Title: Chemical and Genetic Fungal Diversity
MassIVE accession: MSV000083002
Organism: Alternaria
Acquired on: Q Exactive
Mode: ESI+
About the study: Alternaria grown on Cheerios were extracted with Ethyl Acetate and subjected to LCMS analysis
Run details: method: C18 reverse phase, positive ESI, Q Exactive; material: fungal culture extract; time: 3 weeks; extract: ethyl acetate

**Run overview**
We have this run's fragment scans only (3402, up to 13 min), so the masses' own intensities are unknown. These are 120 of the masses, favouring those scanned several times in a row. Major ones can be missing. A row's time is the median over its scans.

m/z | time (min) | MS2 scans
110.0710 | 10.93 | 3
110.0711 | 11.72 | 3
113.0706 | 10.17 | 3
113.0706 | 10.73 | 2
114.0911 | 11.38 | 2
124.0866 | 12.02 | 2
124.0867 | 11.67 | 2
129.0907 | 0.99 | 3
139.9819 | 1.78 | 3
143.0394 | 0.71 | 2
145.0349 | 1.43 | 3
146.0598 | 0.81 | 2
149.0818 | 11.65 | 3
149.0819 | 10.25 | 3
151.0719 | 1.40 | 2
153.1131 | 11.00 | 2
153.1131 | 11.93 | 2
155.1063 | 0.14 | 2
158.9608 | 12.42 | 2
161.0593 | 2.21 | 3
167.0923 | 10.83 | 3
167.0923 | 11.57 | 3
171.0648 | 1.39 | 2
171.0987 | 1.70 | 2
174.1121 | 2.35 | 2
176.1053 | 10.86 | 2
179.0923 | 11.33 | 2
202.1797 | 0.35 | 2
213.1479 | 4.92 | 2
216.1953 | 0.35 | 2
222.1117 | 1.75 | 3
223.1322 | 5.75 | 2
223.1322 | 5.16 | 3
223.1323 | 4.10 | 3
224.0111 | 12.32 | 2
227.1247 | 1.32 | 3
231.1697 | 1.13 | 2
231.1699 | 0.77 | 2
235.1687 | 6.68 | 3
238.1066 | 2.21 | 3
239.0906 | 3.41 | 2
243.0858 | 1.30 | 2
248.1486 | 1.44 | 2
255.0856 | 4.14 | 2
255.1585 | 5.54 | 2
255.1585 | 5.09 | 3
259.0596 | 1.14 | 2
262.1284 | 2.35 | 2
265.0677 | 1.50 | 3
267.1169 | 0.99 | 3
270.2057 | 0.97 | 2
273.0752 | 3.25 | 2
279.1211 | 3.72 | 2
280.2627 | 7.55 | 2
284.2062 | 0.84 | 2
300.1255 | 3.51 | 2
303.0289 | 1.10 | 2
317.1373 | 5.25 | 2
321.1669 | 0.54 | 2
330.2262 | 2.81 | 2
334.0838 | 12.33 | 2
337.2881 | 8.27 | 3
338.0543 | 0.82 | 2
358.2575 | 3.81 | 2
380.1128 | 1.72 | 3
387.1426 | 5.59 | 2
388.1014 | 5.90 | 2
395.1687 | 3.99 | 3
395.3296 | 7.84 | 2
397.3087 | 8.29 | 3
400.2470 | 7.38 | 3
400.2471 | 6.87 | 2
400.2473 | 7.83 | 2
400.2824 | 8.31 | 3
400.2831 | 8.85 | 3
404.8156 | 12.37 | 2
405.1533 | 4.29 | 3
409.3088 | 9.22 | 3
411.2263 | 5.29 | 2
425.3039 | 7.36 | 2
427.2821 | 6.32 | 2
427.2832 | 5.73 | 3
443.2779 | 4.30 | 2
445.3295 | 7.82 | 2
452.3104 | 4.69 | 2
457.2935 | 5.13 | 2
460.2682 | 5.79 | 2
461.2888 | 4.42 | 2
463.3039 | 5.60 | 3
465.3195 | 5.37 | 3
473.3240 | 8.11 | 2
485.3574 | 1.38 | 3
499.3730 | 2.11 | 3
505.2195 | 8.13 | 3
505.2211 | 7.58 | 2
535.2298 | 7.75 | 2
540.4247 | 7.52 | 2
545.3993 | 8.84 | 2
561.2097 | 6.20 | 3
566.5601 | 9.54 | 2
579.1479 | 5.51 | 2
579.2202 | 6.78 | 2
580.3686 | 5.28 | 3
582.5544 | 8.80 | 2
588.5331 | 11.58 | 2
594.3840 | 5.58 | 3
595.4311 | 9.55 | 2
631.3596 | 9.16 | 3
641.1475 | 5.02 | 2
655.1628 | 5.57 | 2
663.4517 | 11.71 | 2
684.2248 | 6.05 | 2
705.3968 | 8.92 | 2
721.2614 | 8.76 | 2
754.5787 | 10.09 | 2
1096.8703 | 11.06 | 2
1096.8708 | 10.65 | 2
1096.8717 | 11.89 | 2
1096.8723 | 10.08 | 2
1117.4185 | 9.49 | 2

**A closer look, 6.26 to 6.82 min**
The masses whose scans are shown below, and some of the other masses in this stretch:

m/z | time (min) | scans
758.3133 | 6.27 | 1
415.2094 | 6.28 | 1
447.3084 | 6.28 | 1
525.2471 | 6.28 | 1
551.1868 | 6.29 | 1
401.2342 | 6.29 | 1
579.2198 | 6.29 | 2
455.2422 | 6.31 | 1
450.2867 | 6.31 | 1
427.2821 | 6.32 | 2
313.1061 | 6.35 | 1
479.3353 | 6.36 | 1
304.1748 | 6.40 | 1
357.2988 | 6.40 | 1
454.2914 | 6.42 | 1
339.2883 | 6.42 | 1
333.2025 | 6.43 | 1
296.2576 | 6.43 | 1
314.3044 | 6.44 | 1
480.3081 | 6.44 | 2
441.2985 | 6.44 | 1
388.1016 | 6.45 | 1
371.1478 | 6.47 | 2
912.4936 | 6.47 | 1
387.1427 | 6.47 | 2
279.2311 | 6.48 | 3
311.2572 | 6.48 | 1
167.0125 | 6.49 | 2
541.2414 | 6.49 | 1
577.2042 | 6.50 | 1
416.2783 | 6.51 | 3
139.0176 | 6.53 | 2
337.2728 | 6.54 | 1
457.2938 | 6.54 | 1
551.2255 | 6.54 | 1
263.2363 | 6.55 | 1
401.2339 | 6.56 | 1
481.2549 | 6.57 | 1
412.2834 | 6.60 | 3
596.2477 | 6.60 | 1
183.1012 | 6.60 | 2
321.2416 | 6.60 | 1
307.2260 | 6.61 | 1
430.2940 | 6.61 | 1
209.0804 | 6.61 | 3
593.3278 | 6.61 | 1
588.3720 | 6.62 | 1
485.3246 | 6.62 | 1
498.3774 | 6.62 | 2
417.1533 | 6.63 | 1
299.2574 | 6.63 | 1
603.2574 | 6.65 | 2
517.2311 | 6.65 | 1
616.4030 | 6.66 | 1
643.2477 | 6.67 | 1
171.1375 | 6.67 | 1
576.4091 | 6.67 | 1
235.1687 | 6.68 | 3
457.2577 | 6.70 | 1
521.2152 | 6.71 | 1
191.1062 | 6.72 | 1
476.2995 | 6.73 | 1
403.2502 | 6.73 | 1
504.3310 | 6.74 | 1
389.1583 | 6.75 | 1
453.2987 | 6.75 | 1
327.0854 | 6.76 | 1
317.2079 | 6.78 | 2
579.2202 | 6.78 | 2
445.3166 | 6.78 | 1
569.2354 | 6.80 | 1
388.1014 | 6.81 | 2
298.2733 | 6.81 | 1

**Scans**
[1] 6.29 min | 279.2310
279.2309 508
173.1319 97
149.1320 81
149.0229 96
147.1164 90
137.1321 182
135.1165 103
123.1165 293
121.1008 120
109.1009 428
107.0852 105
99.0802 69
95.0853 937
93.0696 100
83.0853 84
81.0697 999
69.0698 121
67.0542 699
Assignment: Composition C18H31O2+; not identified further. (p = 1.00). Likely class: Fatty Acyls.
Assigned peaks:
  67.0542 = C5H7+
  69.0698 = C5H9+
  81.0697 = C6H9+
  83.0853 = C6H11+
  93.0696 = C7H9+
  95.0853 = C7H11+
  99.0802 = C6H11O+
  107.0852 = C8H11+
  109.1009 = C8H13+
  121.1008 = C9H13+
  123.1165 = C9H15+
  135.1165 = C10H15+
  137.1321 = C10H17+
  147.1164 = C11H15+
  149.1320 = C11H17+
  279.2309 = precursor

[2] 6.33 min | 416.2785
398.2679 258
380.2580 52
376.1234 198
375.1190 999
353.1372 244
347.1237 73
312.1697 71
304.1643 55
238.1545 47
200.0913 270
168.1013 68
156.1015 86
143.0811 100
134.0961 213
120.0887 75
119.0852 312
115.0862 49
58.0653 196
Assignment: Composition C25H38NO4+; not identified further. A better scan would help confirm this. Much of the strong signal is not assigned to this ion.

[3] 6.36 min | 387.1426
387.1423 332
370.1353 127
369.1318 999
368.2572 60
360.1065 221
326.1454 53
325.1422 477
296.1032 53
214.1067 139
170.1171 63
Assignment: Ion formula probably C21H23O7+. (p = 0.65).
Assigned peaks:
  325.1422 = C20H21O4+ (CH2O3 lost)
  369.1318 = C21H21O6+ (H2O lost)
  387.1423 = precursor

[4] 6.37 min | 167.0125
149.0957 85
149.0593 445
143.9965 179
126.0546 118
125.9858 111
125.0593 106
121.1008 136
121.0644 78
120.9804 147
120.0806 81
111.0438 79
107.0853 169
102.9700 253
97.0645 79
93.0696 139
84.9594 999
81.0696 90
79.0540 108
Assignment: Likely inorganic or metal-containing ion. A better scan would help confirm this. (p = 0.78)

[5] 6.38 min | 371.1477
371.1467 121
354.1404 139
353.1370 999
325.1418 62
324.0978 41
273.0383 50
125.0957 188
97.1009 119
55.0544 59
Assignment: Composition C21H23O6+; not identified further. (p = 0.99).
Assigned peaks:
  55.0544 = C4H7+
  97.1009 = C7H13+
  125.0957 = C8H13O+
  273.0383 = C14H9O6+ (C7H14 lost)
  325.1418 = C20H21O4+ (CH2O2 lost)
  353.1370 = C21H21O5+ (H2O lost)
  371.1467 = precursor

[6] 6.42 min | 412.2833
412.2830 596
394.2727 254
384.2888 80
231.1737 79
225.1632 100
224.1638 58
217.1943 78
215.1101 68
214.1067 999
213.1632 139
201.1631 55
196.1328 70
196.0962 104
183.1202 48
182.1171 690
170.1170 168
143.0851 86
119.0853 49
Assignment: Composition C26H38NO3+; not identified further. (p = 0.99). Likely class: Prenol lipids.
Assigned peaks:
  119.0853 = C9H11+
  143.0851 = C11H11+
  170.1170 = C9H16NO2+
  182.1171 = C10H16NO2+
  196.0962 = C10H14NO3+
  196.1328 = C11H18NO2+
  201.1631 = C15H21+
  213.1632 = C16H21+
  217.1943 = C16H25+
  224.1638 = C13H22NO2+
  225.1632 = C17H21+
  231.1737 = C16H23O+
  384.2888 = C25H38NO2+ (CO lost)
  394.2727 = C26H36NO2+ (H2O lost)
  412.2830 = precursor

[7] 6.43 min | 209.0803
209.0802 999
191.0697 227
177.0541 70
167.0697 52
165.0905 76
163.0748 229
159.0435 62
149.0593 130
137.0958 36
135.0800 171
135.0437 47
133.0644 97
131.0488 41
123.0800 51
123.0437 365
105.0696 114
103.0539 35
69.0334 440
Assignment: Composition C11H13O4+; not identified further. (p = 1.00).
Assigned peaks:
  69.0334 = C4H5O+
  103.0539 = C8H7+
  105.0696 = C8H9+
  123.0437 = C7H7O2+ (C4H6O2 lost)
  123.0800 = C8H11O+ (C3H2O3 lost)
  131.0488 = C9H7O+ (C2H6O3 lost)
  133.0644 = C9H9O+ (C2H4O3 lost)
  135.0437 = C8H7O2+ (C3H6O2 lost)
  135.0800 = C9H11O+ (C2H2O3 lost)
  137.0958 = C9H13O+ (C2O3 lost)
  149.0593 = C9H9O2+ (C2H4O2 lost)
  159.0435 = C10H7O2+
  163.0748 = C10H11O2+ (CH2O2 lost)
  165.0905 = C10H13O2+ (CO2 lost)
  167.0697 = C9H11O3+ (C2H2O lost)
  177.0541 = C10H9O3+ (CH4O lost)
  191.0697 = C11H11O3+ (H2O lost)
  209.0802 = precursor

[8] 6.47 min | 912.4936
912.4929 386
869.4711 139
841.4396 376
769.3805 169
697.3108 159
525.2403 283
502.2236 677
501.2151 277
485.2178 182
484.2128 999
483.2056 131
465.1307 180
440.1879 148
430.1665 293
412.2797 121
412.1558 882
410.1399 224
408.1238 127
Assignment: Unknown.

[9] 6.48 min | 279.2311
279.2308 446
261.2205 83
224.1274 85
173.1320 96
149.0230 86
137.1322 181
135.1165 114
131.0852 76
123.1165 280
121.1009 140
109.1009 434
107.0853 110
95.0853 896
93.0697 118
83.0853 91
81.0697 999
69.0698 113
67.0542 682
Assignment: Composition C18H31O2+; not identified further. (p = 1.00).
Assigned peaks:
  67.0542 = C5H7+
  69.0698 = C5H9+
  81.0697 = C6H9+
  83.0853 = C6H11+
  93.0697 = C7H9+
  95.0853 = C7H11+
  107.0853 = C8H11+
  109.1009 = C8H13+
  121.1009 = C9H13+
  123.1165 = C9H15+
  131.0852 = C10H11+
  135.1165 = C10H15+
  137.1322 = C10H17+
  261.2205 = C18H29O+ (H2O lost)
  279.2308 = precursor

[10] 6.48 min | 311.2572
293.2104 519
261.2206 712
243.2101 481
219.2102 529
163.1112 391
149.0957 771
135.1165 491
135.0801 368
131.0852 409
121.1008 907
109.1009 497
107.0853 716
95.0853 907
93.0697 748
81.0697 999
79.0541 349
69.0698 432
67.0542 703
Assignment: Composition C19H35O3+; not identified further. (p = 1.00).
Assigned peaks:
  67.0542 = C5H7+
  69.0698 = C5H9+
  79.0541 = C6H7+
  81.0697 = C6H9+
  93.0697 = C7H9+
  95.0853 = C7H11+
  107.0853 = C8H11+
  109.1009 = C8H13+
  121.1008 = C9H13+
  131.0852 = C10H11+
  135.0801 = C9H11O+
  135.1165 = C10H15+
  149.0957 = C10H13O+
  163.1112 = C11H15O+
  219.2102 = C16H27+ (C3H8O3 lost)
  243.2101 = C18H27+
  261.2206 = C18H29O+

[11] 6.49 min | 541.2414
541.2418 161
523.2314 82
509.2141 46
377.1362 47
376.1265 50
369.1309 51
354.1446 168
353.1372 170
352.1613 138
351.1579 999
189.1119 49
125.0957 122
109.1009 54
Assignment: Small ions: 125.0957 C8H13O+, 109.1009 C8H13+.

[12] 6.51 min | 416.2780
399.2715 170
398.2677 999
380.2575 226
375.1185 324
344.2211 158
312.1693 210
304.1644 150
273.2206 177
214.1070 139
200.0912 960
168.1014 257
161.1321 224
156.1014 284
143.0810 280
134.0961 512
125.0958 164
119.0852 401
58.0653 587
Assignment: Likely formula C25H37NO4 ([M+H]+, ion C25H38NO4+). (p = 0.96).
Candidates for C25H37NO4 [M+H]+, with the chance of each:
  CC1CC(C)C2C(C=CC(C3(C)OC3C)C2C(=O)C2=C(O)C(C(C)C)N(C)C2=O)C1 (0.27)
  other (0.73)
Assigned peaks:
  58.0653 = C3H8N+
  119.0852 = C9H11+
  125.0958 = C8H13O+
  134.0961 = C9H12N+
  156.1014 = C8H14NO2+
  161.1321 = C12H17+
  168.1014 = C9H14NO2+
  200.0912 = C9H14NO4+
  214.1070 = C10H16NO4+
  273.2206 = C19H29O+
  344.2211 = C21H30NO3+ (C4H8O lost)
  380.2575 = C25H34NO2+ (2 H2O lost)
  398.2677 = C25H36NO3+ (H2O lost)

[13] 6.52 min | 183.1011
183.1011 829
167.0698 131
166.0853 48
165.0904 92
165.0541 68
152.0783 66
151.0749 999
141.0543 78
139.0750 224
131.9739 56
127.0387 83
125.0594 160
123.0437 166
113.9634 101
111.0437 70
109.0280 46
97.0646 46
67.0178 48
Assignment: Composition C10H15O3+; not identified further. (p = 1.00).
Assigned peaks:
  67.0178 = C4H3O+
  97.0646 = C6H9O+ (C4H6O2 lost)
  109.0280 = C6H5O2+ (C4H10O lost)
  111.0437 = C6H7O2+ (C4H8O lost)
  123.0437 = C7H7O2+ (C3H8O lost)
  125.0594 = C7H9O2+ (C3H6O lost)
  127.0387 = C6H7O3+ (C4H8 lost)
  139.0750 = C8H11O2+ (C2H4O lost)
  141.0543 = C7H9O3+ (C3H6 lost)
  151.0749 = C9H11O2+ (CH4O lost)
  165.0904 = C10H13O2+ (H2O lost)
  167.0698 = C9H11O3+ (CH4 lost)
  183.1011 = precursor

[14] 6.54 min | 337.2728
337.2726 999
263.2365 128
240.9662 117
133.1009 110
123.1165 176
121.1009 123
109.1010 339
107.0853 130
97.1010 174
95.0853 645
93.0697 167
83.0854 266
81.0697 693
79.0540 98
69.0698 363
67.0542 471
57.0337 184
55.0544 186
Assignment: Composition C21H37O3+; not identified further. (p = 1.00).
Assigned peaks:
  55.0544 = C4H7+
  57.0337 = C3H5O+
  67.0542 = C5H7+
  69.0698 = C5H9+
  79.0540 = C6H7+
  81.0697 = C6H9+
  83.0854 = C6H11+
  93.0697 = C7H9+
  95.0853 = C7H11+
  97.1010 = C7H13+
  107.0853 = C8H11+
  109.1010 = C8H13+
  121.1009 = C9H13+
  123.1165 = C9H15+
  133.1009 = C10H13+
  263.2365 = C18H31O+ (C3H6O2 lost)
  337.2726 = precursor

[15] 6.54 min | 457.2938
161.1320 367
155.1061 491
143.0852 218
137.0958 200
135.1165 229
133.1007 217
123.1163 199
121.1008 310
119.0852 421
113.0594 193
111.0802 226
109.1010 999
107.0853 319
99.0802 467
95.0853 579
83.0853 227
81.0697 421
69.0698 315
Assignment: Composition C28H41O5+; not identified further. (p = 1.00). Likely class: Steroids and steroid derivatives.
Assigned peaks:
  69.0698 = C5H9+
  81.0697 = C6H9+
  83.0853 = C6H11+
  95.0853 = C7H11+
  99.0802 = C6H11O+
  107.0853 = C8H11+
  109.1010 = C8H13+
  111.0802 = C7H11O+
  113.0594 = C6H9O2+
  119.0852 = C9H11+
  121.1008 = C9H13+
  123.1163 = C9H15+
  133.1007 = C10H13+
  135.1165 = C10H15+
  137.0958 = C9H13O+
  143.0852 = C11H11+
  155.1061 = C9H15O2+
  161.1320 = C12H17+

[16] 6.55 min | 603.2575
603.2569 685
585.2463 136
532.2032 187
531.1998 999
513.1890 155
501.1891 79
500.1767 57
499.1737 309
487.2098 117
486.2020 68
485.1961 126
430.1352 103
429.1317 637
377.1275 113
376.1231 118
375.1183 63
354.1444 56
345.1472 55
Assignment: Mass differences fit H2O to 585.2463.

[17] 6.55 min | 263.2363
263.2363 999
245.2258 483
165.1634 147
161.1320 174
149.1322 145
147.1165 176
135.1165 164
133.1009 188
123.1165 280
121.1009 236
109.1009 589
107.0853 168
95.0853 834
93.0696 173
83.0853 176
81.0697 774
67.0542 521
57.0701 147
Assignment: Composition C18H31O+; not identified further. (p = 1.00). Likely class: Fatty Acyls.
Assigned peaks:
  57.0701 = C4H9+
  67.0542 = C5H7+
  81.0697 = C6H9+
  83.0853 = C6H11+
  93.0696 = C7H9+
  95.0853 = C7H11+
  107.0853 = C8H11+
  109.1009 = C8H13+
  121.1009 = C9H13+
  123.1165 = C9H15+
  133.1009 = C10H13+
  135.1165 = C10H15+
  147.1165 = C11H15+
  149.1322 = C11H17+
  161.1320 = C12H17+
  165.1634 = C12H21+ (C6H10O lost)
  245.2258 = C18H29+ (H2O lost)
  263.2363 = precursor

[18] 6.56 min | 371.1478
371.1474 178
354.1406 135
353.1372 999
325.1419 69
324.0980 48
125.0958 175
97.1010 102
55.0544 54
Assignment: Composition C21H23O6+; not identified further. (p = 0.99).
Assigned peaks:
  55.0544 = C4H7+
  97.1010 = C7H13+
  125.0958 = C8H13O+
  325.1419 = C20H21O4+ (CH2O2 lost)
  353.1372 = C21H21O5+ (H2O lost)
  371.1474 = precursor

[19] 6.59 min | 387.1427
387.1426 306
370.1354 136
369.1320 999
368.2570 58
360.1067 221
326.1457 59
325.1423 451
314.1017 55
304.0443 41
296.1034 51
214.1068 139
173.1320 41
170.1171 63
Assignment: Ion formula probably C21H23O7+. (p = 0.65).
Assigned peaks:
  173.1320 = C13H17+
  325.1423 = C20H21O4+ (CH2O3 lost)
  369.1320 = C21H21O6+ (H2O lost)
  387.1426 = precursor

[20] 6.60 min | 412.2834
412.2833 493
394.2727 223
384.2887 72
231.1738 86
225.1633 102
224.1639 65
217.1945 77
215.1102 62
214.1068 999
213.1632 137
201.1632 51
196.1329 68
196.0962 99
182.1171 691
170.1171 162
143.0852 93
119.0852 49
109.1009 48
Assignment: Composition C26H38NO3+; not identified further. (p = 0.99).
Assigned peaks:
  109.1009 = C8H13+
  119.0852 = C9H11+
  143.0852 = C11H11+
  170.1171 = C9H16NO2+
  182.1171 = C10H16NO2+
  196.0962 = C10H14NO3+
  196.1329 = C11H18NO2+
  201.1632 = C15H21+
  213.1632 = C16H21+
  217.1945 = C16H25+
  224.1639 = C13H22NO2+
  225.1633 = C17H21+
  231.1738 = C16H23O+
  384.2887 = C25H38NO2+ (CO lost)
  394.2727 = C26H36NO2+ (H2O lost)
  412.2833 = precursor

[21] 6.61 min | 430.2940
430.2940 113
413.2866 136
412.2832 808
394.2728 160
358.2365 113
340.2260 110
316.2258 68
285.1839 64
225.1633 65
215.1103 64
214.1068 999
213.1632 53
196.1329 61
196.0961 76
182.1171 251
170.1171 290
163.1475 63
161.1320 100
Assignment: [M+H]+ of C26H39NO4; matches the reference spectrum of CCC(C)c1c(O)c(C(=O)C2C3C(C)CC(C)CC3C=CC2C2(C)OC2C)c(O)n1C.
Assigned peaks:
  161.1320 = C12H17+
  163.1475 = C12H19+
  170.1171 = C9H16NO2+ (piece *c1c(O)c(C(C)CC)n(C)c1O)
  182.1171 = C10H16NO2+
  196.0961 = C10H14NO3+ (piece *C(=O)c1c(O)c(C(C)CC)n(C)c1O)
  196.1329 = C11H18NO2+
  213.1632 = C16H21+
  214.1068 = C10H16NO4+
  225.1633 = C17H21+
  285.1839 = C19H25O2+
  316.2258 = C20H30NO2+
  340.2260 = C22H30NO2+ (C4H10O2 lost)
  358.2365 = C22H32NO3+ (piece *C1C=CC2CC(C)CC(C)C2C1C(=O)c1c(O)c(C(C)CC)n(C)c1O)
  394.2728 = C26H36NO2+ (2 H2O lost)
  412.2832 = C26H38NO3+ (H2O lost)
  430.2940 = precursor

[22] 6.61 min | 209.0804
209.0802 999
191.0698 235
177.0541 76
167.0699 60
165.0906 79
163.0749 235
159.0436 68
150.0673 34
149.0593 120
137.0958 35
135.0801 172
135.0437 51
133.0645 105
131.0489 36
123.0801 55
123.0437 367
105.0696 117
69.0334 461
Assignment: Composition C11H13O4+; not identified further. (p = 1.00).
Assigned peaks:
  69.0334 = C4H5O+
  105.0696 = C8H9+
  123.0437 = C7H7O2+ (C4H6O2 lost)
  123.0801 = C8H11O+ (C3H2O3 lost)
  131.0489 = C9H7O+ (C2H6O3 lost)
  133.0645 = C9H9O+ (C2H4O3 lost)
  135.0437 = C8H7O2+ (C3H6O2 lost)
  135.0801 = C9H11O+ (C2H2O3 lost)
  137.0958 = C9H13O+ (C2O3 lost)
  149.0593 = C9H9O2+ (C2H4O2 lost)
  159.0436 = C10H7O2+
  163.0749 = C10H11O2+ (CH2O2 lost)
  165.0906 = C10H13O2+ (CO2 lost)
  167.0699 = C9H11O3+ (C2H2O lost)
  177.0541 = C10H9O3+ (CH4O lost)
  191.0698 = C11H11O3+ (H2O lost)
  209.0802 = precursor

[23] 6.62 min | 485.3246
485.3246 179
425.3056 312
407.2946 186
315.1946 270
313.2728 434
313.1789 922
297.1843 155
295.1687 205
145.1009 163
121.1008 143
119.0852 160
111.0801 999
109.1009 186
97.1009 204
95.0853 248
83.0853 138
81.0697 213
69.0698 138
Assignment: Composition C30H45O5+; not identified further. (p = 0.99).
Assigned peaks:
  69.0698 = C5H9+
  81.0697 = C6H9+
  83.0853 = C6H11+
  95.0853 = C7H11+
  97.1009 = C7H13+
  109.1009 = C8H13+
  111.0801 = C7H11O+
  119.0852 = C9H11+
  121.1008 = C9H13+
  145.1009 = C11H13+
  295.1687 = C20H23O2+
  297.1843 = C20H25O2+
  313.1789 = C20H25O3+
  313.2728 = C19H37O3+
  315.1946 = C20H27O3+
  407.2946 = C28H39O2+ (C2H6O3 lost)
  425.3056 = C28H41O3+ (C2H4O2 lost)
  485.3246 = precursor

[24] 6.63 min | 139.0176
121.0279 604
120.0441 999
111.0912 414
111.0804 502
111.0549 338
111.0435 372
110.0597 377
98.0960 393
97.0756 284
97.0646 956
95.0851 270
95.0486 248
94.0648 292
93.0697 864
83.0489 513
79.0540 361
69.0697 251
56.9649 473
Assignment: Reads as calcium adduct ion (CaC4H7N2O+). A better scan would help confirm this. (p = 0.77)

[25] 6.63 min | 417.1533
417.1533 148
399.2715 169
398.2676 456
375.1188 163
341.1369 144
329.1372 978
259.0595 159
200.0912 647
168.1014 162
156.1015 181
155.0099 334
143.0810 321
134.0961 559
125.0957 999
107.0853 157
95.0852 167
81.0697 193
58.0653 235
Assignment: Small ions: 156.1015 C8H14NO2+, 143.0810 C6H11N2O2+, 134.0961 C9H12N+, 125.0957 C8H13O+, 107.0853 C8H11+, 95.0852 C7H11+, 81.0697 C6H9+, 58.0653 C3H8N+.

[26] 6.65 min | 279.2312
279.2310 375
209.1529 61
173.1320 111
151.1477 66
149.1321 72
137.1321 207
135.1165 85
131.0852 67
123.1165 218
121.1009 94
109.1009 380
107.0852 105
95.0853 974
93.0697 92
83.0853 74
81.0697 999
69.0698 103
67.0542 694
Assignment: Composition C18H31O2+; not identified further. (p = 1.00). Likely class: Fatty Acyls.
Assigned peaks:
  67.0542 = C5H7+
  69.0698 = C5H9+
  81.0697 = C6H9+
  83.0853 = C6H11+
  93.0697 = C7H9+
  95.0853 = C7H11+
  107.0852 = C8H11+
  109.1009 = C8H13+
  121.1009 = C9H13+
  123.1165 = C9H15+
  131.0852 = C10H11+
  135.1165 = C10H15+
  137.1321 = C10H17+
  149.1321 = C11H17+
  151.1477 = C11H19+
  209.1529 = C13H21O2+ (C5H10 lost)
  279.2310 = precursor

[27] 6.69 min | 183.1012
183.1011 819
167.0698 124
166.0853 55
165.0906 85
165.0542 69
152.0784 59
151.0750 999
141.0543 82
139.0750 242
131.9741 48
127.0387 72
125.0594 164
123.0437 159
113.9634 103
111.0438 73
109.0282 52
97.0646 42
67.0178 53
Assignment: Composition C10H15O3+; not identified further. (p = 1.00).
Assigned peaks:
  67.0178 = C4H3O+
  97.0646 = C6H9O+ (C4H6O2 lost)
  109.0282 = C6H5O2+ (C4H10O lost)
  111.0438 = C6H7O2+ (C4H8O lost)
  123.0437 = C7H7O2+ (C3H8O lost)
  125.0594 = C7H9O2+ (C3H6O lost)
  127.0387 = C6H7O3+ (C4H8 lost)
  139.0750 = C8H11O2+ (C2H4O lost)
  141.0543 = C7H9O3+ (C3H6 lost)
  151.0750 = C9H11O2+ (CH4O lost)
  165.0906 = C10H13O2+ (H2O lost)
  167.0698 = C9H11O3+ (CH4 lost)
  183.1011 = precursor

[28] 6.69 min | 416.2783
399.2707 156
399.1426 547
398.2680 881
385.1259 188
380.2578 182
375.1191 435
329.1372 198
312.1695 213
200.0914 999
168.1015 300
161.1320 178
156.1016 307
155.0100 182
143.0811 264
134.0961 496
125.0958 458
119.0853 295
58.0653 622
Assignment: Likely formula C25H37NO4 ([M+H]+, ion C25H38NO4+). (p = 0.93).
Candidates for C25H37NO4 [M+H]+, with the chance of each:
  CC1CC(C)C2C(C=CC(C3(C)OC3C)C2C(=O)C2=C(O)C(C(C)C)N(C)C2=O)C1 (0.28)
  other (0.72)
Assigned peaks:
  58.0653 = C3H8N+
  119.0853 = C9H11+
  125.0958 = C8H13O+
  134.0961 = C9H12N+
  156.1016 = C8H14NO2+
  161.1320 = C12H17+
  168.1015 = C9H14NO2+
  200.0914 = C9H14NO4+
  380.2578 = C25H34NO2+ (2 H2O lost)
  398.2680 = C25H36NO3+ (H2O lost)

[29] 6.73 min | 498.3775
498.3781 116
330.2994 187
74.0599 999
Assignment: Ion formula probably C28H52NO6+. (p = 0.81).
Assigned peaks:
  74.0599 = C3H8NO+
  330.2994 = C19H40NO3+
  498.3781 = precursor

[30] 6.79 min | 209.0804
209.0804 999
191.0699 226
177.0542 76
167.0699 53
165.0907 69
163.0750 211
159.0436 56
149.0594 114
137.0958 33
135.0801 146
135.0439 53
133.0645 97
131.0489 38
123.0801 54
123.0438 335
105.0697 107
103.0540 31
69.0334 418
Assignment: Composition C11H13O4+; not identified further. (p = 1.00).
Assigned peaks:
  69.0334 = C4H5O+
  103.0540 = C8H7+
  105.0697 = C8H9+
  123.0438 = C7H7O2+ (C4H6O2 lost)
  123.0801 = C8H11O+ (C3H2O3 lost)
  131.0489 = C9H7O+ (C2H6O3 lost)
  133.0645 = C9H9O+ (C2H4O3 lost)
  135.0439 = C8H7O2+ (C3H6O2 lost)
  135.0801 = C9H11O+ (C2H2O3 lost)
  137.0958 = C9H13O+ (C2O3 lost)
  149.0594 = C9H9O2+ (C2H4O2 lost)
  159.0436 = C10H7O2+
  163.0750 = C10H11O2+ (CH2O2 lost)
  165.0907 = C10H13O2+ (CO2 lost)
  167.0699 = C9H11O3+ (C2H2O lost)
  177.0542 = C10H9O3+ (CH4O lost)
  191.0699 = C11H11O3+ (H2O lost)
  209.0804 = precursor

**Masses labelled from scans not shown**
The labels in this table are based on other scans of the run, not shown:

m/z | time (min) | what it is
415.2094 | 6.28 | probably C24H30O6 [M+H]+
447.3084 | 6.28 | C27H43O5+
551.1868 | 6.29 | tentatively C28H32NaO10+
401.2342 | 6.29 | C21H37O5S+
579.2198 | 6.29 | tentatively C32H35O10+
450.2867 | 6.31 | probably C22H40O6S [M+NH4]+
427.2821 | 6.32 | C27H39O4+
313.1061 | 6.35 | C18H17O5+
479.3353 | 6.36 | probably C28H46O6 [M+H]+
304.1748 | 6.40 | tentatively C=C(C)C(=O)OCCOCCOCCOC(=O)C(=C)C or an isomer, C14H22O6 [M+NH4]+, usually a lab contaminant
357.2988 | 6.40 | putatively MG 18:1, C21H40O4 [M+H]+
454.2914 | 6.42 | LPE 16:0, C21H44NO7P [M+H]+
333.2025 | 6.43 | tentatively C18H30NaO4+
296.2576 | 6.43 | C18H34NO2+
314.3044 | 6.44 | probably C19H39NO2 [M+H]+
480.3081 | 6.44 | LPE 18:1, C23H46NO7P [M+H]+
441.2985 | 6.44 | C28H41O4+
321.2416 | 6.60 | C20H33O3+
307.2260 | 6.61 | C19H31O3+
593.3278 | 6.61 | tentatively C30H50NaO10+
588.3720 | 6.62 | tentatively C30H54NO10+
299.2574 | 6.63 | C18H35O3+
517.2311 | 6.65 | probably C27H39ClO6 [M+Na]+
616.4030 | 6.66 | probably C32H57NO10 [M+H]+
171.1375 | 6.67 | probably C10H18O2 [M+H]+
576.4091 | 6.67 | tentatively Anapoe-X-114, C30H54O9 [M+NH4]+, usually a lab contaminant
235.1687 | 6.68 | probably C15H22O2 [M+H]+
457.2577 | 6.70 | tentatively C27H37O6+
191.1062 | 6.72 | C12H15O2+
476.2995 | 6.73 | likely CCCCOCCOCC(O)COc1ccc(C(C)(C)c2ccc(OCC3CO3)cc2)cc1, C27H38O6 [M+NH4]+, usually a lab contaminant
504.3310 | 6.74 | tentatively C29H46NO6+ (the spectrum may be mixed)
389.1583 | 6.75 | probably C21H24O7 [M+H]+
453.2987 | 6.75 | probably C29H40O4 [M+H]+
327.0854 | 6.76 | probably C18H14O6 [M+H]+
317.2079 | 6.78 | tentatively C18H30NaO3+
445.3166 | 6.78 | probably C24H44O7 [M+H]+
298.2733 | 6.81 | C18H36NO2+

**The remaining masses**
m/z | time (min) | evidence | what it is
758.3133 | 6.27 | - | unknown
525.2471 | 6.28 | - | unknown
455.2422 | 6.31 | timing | probably [M+Na]+ of the molecule that gives 450.2867 (C22H40O6S)
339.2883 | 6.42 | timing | probably [M+H-H2O]+ of the molecule that gives 357.2988 (putatively MG 18:1)
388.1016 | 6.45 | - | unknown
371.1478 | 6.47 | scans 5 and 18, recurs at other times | C21H23O6+ (perhaps background, or a peak's tail)
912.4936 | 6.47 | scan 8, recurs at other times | unknown (perhaps background, or a peak's tail)
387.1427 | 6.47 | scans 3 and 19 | tentatively C21H23O7+
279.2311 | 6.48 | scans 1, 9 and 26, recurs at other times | C18H31O2+ (perhaps background, or a peak's tail)
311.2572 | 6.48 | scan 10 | C19H35O3+
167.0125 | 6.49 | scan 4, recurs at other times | probably an inorganic or metal-containing ion (perhaps background, or a peak's tail)
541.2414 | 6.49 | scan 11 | unknown
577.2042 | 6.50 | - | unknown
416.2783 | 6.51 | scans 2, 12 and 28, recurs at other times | probably C25H37NO4 [M+H]+ (perhaps background, or a peak's tail)
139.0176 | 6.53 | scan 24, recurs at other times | probably a calcium adduct ion (perhaps background, or a peak's tail)
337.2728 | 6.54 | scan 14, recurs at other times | C21H37O3+ (perhaps background, or a peak's tail)
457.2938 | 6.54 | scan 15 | C28H41O5+
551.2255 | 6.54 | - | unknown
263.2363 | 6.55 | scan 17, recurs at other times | C18H31O+ (perhaps background, or a peak's tail)
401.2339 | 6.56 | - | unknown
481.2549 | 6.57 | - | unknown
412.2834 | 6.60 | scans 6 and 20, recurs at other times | C26H38NO3+ (perhaps background, or a peak's tail)
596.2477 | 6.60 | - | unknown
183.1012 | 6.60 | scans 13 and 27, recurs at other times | C10H15O3+ (perhaps background, or a peak's tail)
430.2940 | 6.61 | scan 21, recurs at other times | putatively CCC(C)c1c(O)c(C(=O)C2C3C(C)CC(C)CC3C=CC2C2(C)OC2C)c(O)n1C, C26H39NO4 [M+H]+ (perhaps background, or a peak's tail)
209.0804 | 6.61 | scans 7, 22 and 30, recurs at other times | C11H13O4+ (perhaps background, or a peak's tail)
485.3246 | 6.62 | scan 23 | C30H45O5+
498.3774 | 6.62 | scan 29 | tentatively C28H52NO6+
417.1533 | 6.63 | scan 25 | unknown
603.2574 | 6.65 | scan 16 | unknown
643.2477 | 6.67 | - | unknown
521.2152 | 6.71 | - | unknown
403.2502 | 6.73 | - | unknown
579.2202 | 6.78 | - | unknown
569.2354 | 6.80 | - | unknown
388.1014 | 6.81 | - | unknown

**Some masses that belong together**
- At 6.31 min, 2 masses probably come from one molecule, C22H40O6S: 450.2867 [M+NH4]+ and 455.2422 [M+Na]+.
- At 6.40 min, 2 masses probably come from one molecule, putatively MG 18:1 (C21H40O4): 357.2988 [M+H]+ and 339.2883 [M+H-H2O]+.